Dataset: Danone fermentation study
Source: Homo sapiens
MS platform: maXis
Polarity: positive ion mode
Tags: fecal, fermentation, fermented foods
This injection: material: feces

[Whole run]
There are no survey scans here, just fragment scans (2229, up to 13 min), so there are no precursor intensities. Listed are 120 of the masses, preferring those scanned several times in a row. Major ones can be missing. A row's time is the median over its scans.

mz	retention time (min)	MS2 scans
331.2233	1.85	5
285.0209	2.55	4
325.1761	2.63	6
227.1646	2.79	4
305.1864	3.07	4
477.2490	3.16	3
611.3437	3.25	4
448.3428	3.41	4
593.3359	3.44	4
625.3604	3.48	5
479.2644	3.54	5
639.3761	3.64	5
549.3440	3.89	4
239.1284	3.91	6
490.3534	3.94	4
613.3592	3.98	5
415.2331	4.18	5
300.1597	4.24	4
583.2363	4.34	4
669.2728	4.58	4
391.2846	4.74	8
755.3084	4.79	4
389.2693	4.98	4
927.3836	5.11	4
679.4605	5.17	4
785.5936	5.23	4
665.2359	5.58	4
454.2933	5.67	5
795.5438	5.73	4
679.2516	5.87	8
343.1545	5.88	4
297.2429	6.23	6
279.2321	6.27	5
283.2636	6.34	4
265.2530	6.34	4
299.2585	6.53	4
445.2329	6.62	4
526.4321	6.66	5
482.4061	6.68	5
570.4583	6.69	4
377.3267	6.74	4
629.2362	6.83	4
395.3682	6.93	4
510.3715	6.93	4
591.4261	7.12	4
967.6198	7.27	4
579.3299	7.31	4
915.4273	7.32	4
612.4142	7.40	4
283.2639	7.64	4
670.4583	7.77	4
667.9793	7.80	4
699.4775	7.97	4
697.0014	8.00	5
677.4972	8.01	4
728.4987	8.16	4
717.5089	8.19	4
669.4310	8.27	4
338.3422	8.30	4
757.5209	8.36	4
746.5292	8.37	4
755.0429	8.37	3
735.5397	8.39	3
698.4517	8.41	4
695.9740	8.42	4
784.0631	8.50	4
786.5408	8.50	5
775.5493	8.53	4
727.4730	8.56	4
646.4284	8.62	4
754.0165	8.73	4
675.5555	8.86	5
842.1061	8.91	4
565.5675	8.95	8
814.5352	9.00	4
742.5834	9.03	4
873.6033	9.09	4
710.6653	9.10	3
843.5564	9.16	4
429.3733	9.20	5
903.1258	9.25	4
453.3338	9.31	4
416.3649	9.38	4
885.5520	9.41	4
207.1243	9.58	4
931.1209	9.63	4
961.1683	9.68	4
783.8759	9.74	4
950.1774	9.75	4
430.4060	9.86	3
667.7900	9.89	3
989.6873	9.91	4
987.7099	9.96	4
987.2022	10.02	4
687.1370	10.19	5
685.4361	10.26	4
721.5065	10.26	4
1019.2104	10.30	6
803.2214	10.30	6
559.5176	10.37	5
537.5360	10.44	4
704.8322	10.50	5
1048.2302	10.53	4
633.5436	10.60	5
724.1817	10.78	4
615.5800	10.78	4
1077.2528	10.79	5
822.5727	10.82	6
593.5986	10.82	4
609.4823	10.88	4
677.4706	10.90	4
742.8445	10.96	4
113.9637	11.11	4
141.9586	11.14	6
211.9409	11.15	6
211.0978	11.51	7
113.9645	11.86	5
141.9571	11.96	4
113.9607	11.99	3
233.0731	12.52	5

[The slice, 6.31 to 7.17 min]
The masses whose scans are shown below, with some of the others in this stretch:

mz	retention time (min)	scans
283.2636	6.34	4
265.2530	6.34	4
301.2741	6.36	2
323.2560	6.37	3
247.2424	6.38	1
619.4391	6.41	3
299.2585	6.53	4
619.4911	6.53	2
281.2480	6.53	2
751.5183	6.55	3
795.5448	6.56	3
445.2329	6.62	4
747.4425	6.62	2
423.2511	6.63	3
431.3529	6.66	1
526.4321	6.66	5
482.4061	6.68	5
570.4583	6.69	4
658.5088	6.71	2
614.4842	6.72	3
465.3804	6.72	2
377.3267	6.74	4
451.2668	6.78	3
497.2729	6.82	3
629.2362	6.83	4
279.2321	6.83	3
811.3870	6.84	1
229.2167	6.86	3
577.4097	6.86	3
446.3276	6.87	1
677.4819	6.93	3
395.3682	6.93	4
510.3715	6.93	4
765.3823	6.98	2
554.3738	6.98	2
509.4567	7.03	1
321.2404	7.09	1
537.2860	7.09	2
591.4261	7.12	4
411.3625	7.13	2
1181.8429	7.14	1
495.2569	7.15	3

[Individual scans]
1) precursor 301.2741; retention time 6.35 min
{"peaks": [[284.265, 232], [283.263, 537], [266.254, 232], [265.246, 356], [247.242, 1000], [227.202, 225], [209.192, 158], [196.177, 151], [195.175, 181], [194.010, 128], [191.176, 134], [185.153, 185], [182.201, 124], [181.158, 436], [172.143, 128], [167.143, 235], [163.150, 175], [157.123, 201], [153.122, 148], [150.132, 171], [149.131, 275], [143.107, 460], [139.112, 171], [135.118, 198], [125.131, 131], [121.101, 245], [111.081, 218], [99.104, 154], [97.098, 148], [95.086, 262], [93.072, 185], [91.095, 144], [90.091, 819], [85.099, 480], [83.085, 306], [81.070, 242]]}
A weak lead: FA 18:0;O, C18H36O3, [M+H]+.

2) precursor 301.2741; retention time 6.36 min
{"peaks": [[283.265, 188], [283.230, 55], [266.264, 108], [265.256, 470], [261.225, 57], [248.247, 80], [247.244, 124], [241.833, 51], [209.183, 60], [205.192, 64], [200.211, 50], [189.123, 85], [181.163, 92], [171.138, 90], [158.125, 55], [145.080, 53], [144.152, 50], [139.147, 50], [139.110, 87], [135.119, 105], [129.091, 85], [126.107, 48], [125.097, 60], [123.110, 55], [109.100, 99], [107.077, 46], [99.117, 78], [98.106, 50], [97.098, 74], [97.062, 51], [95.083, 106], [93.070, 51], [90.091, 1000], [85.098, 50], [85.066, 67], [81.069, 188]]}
The ion is C18H37O3+.

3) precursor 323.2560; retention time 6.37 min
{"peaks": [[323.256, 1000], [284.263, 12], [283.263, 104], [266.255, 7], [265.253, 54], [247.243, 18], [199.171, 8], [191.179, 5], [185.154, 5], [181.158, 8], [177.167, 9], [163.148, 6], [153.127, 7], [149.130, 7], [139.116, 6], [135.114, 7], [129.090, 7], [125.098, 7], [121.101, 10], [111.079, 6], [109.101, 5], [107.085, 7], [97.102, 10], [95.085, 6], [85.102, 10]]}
Comes out with scan 1, and together they fit one molecule, C18H36O3, as [M+H]+ there and [M+Na]+ here. The ion is then C18H36NaO3+.
Annotated peaks: 85.102 = C6H13+; 95.085 = C7H11+; 97.102 = C7H13+; 109.101 = C8H13+; 111.079 = C5H12NaO+; 121.101 = C9H13+; 129.090 = C7H13O2+; 153.127 = C10H17O+; 163.148 = C12H19+; 185.154 = C11H21O2+; 247.243 = C18H31+; 265.253 = C18H33O+; 283.263 = C18H35O2+ loss of HNaO; 323.256 = precursor

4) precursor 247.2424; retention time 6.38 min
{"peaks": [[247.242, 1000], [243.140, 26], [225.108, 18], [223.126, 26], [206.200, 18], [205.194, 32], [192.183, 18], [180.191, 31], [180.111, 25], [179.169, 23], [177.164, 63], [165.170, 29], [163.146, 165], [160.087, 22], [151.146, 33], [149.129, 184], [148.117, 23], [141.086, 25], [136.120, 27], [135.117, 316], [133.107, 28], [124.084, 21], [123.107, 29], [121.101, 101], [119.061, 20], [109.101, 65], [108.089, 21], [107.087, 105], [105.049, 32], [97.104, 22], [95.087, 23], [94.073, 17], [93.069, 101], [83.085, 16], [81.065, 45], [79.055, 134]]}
The ion is C18H31+. This ion alone may not settle the call.

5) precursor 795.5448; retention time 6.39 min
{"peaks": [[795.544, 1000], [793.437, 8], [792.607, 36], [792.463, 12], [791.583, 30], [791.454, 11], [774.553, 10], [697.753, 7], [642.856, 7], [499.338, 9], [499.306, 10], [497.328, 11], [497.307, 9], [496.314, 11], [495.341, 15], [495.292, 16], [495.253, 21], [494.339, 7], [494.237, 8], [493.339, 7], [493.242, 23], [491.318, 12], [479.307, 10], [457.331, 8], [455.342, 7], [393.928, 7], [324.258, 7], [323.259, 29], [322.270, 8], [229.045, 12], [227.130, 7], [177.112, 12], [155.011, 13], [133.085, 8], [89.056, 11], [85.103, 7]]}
The ion is C39H80NaO14+. This ion alone may not settle the call.

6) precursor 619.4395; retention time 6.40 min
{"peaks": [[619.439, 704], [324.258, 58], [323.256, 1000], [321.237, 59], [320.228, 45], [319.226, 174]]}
Tentative composition C31H64NaO10+. This ion alone may not settle the call. Confidence 0.66.
Annotated peaks: 323.256 = C18H36NaO3+; 619.439 = precursor

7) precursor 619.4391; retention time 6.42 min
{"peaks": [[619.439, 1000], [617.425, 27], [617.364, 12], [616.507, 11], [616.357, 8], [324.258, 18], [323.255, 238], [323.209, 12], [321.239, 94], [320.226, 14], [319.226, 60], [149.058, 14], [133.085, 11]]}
Tentative composition C31H64NaO10+. This ion alone may not settle the call. Confidence 0.70.
Annotated peaks: 323.255 = C18H36NaO3+; 619.439 = precursor

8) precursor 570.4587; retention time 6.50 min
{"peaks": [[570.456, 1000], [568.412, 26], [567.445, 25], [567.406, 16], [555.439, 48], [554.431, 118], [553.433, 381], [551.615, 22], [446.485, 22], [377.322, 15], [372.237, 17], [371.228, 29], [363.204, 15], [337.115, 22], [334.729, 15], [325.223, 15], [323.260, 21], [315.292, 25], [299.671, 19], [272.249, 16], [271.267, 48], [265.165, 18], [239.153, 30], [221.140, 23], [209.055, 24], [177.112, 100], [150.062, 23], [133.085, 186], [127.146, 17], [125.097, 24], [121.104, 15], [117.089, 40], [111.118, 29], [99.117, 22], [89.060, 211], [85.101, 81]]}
Mass differences fit NH3 to 553.433. Small ions: 99.117 C7H15+, 89.060 C4H9O2+, 85.101 C6H13+.

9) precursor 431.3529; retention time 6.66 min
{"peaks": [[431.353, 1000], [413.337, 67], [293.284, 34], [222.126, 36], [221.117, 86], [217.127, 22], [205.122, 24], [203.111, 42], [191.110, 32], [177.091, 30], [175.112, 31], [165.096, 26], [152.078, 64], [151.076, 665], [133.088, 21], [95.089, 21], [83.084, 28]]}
Likely formula C28H46O3 ([M+H]+, ion C28H47O3+). Confidence 0.83. Likely class: Prenol lipids.
Annotated peaks: 151.076 = C9H11O2+; 175.112 = C12H15O+; 177.091 = C11H13O2+; 221.117 = C13H17O3+; 293.284 = C20H37O+; 431.353 = precursor
Structure candidates for C28H46O3 [M+H]+, most likely first: Cc1c(O)cc2c(c1C)OC(C)(C(=O)CCC(C)CCCC(C)CCCC(C)C)CC2 (in silico) 0.08; Cc1c(O)cc2c(c1C)OC(C)(CCCC(C)CCCC(C)CCCC(C)C)CC2=O 0.04; other 0.88

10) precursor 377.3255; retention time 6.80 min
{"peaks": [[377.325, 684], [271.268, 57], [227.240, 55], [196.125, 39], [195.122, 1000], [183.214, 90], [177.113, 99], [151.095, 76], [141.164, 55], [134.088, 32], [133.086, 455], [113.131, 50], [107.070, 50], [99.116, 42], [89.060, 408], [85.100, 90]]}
Small ions: 141.164 C10H21+, 133.086 C6H13O3+, 89.060 C4H9O2+.

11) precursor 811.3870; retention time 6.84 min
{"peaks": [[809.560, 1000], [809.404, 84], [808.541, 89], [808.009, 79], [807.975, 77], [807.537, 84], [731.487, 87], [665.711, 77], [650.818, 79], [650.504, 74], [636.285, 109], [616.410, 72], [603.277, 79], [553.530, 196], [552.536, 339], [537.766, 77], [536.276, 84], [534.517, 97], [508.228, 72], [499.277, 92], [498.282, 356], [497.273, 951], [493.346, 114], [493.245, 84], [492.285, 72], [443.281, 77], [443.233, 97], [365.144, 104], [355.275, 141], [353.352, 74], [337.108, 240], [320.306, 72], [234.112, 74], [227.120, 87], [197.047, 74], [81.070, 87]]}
Tentative composition C42H60NaO14+. This scan alone may not settle the call.

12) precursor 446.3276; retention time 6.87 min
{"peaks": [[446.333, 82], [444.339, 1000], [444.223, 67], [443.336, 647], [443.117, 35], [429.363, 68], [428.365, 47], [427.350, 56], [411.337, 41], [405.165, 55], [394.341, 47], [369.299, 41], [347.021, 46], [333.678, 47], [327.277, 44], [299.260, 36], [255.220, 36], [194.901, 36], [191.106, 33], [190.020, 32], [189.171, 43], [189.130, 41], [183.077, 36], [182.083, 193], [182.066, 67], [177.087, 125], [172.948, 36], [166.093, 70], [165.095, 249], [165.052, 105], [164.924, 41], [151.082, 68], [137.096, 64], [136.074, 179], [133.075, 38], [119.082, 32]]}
Tentative composition C27H44NO4+. Much of the strong signal is not assigned to this ion.

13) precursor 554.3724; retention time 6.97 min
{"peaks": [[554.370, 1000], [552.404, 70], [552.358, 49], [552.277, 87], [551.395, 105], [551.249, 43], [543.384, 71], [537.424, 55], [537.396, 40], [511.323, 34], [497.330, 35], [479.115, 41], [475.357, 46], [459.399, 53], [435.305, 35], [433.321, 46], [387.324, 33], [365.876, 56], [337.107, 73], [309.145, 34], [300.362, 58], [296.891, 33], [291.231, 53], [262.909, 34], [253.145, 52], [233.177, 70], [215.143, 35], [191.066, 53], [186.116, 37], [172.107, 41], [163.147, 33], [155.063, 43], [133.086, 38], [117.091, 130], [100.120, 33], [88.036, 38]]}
Small ions: 133.086 C6H13O3+, 117.091 C6H13O2+.

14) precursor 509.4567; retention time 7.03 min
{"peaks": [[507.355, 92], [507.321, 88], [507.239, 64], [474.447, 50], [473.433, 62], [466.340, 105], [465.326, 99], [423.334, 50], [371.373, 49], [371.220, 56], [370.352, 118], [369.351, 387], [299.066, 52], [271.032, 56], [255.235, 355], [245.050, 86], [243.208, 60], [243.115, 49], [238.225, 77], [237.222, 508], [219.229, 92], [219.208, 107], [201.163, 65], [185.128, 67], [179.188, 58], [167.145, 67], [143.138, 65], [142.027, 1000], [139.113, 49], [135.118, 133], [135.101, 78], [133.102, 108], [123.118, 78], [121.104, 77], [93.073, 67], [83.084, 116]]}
Tentative composition C32H61O4+.

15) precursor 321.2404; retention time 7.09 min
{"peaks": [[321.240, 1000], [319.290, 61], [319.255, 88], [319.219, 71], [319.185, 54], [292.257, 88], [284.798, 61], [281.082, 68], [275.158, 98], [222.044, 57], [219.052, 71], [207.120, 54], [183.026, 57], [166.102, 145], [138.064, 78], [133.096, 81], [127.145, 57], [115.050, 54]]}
The ion is C18H34NaO3+. This ion alone may not settle the call.

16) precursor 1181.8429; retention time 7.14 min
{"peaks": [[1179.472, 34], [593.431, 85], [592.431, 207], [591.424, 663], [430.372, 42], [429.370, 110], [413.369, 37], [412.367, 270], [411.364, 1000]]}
The ion is C70H117O14+.

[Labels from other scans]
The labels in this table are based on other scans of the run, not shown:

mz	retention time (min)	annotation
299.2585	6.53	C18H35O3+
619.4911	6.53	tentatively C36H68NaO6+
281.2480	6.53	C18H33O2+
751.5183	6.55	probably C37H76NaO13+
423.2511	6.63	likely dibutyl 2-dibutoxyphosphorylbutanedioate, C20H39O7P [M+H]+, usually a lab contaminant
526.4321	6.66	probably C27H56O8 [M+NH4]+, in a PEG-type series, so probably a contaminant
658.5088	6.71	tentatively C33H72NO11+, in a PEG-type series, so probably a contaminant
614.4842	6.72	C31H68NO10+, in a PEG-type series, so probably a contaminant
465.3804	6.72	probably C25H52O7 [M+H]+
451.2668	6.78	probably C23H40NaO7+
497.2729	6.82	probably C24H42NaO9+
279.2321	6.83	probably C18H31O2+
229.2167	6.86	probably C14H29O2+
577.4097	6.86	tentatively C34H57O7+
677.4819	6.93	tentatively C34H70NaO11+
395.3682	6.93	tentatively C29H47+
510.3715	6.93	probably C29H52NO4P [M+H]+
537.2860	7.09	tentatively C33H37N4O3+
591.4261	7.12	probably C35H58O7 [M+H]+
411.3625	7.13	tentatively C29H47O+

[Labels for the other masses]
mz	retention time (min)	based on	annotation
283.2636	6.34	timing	probably [M+H-H2O]+ of the molecule that gives 301.2741 (tentatively FA 18:0;O)
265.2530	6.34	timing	probably [M+H-2H2O]+ of the molecule that gives 301.2741 (tentatively FA 18:0;O)
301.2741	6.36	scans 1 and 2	tentatively FA 18:0;O, C18H36O3 [M+H]+
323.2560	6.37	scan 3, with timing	probably [M+Na]+ of the molecule that gives 301.2741 (tentatively FA 18:0;O)
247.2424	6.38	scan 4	probably C18H31+
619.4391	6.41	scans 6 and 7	tentatively C31H64NaO10+
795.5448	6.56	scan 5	probably C39H80NaO14+
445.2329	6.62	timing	probably [M+Na]+ of the molecule that gives 423.2511 (likely dibutyl 2-dibutoxyphosphorylbutanedioate), usually a lab contaminant
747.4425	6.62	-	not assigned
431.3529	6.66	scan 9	probably C28H46O3 [M+H]+
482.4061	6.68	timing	probably [M+NH4]+ of the molecule that gives 465.3804 (C25H52O7)
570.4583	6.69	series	likely a PEG-type polymer or detergent, in a series 44.026 Da apart in neutral mass
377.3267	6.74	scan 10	not assigned
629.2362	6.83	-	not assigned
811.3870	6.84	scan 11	tentatively C42H60NaO14+
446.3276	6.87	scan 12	tentatively C27H44NO4+ (the spectrum may be mixed)
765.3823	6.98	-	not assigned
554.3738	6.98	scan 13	not assigned
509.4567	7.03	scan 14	tentatively C32H61O4+
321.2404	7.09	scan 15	probably C18H34NaO3+
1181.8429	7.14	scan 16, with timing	probably [2M+H]+ of the molecule that gives 591.4261 (C35H58O7)
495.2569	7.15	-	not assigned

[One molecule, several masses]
- At 6.36 min, 4 masses probably come from one molecule, tentatively FA 18:0;O (C18H36O3): 301.2741 [M+H]+, 323.2560 [M+Na]+, 283.2636 [M+H-H2O]+ and 265.2530 [M+H-2H2O]+.
- At 6.63 min, 2 masses probably come from one molecule, likely dibutyl 2-dibutoxyphosphorylbutanedioate (C20H39O7P), usually a lab contaminant: 423.2511 [M+H]+ and 445.2329 [M+Na]+.
- At 6.72 min, 2 masses probably come from one molecule, C25H52O7: 465.3804 [M+H]+ and 482.4061 [M+NH4]+.
- At 7.12 min, 2 masses probably come from one molecule, C35H58O7: 591.4261 [M+H]+ and 1181.8429 [2M+H]+.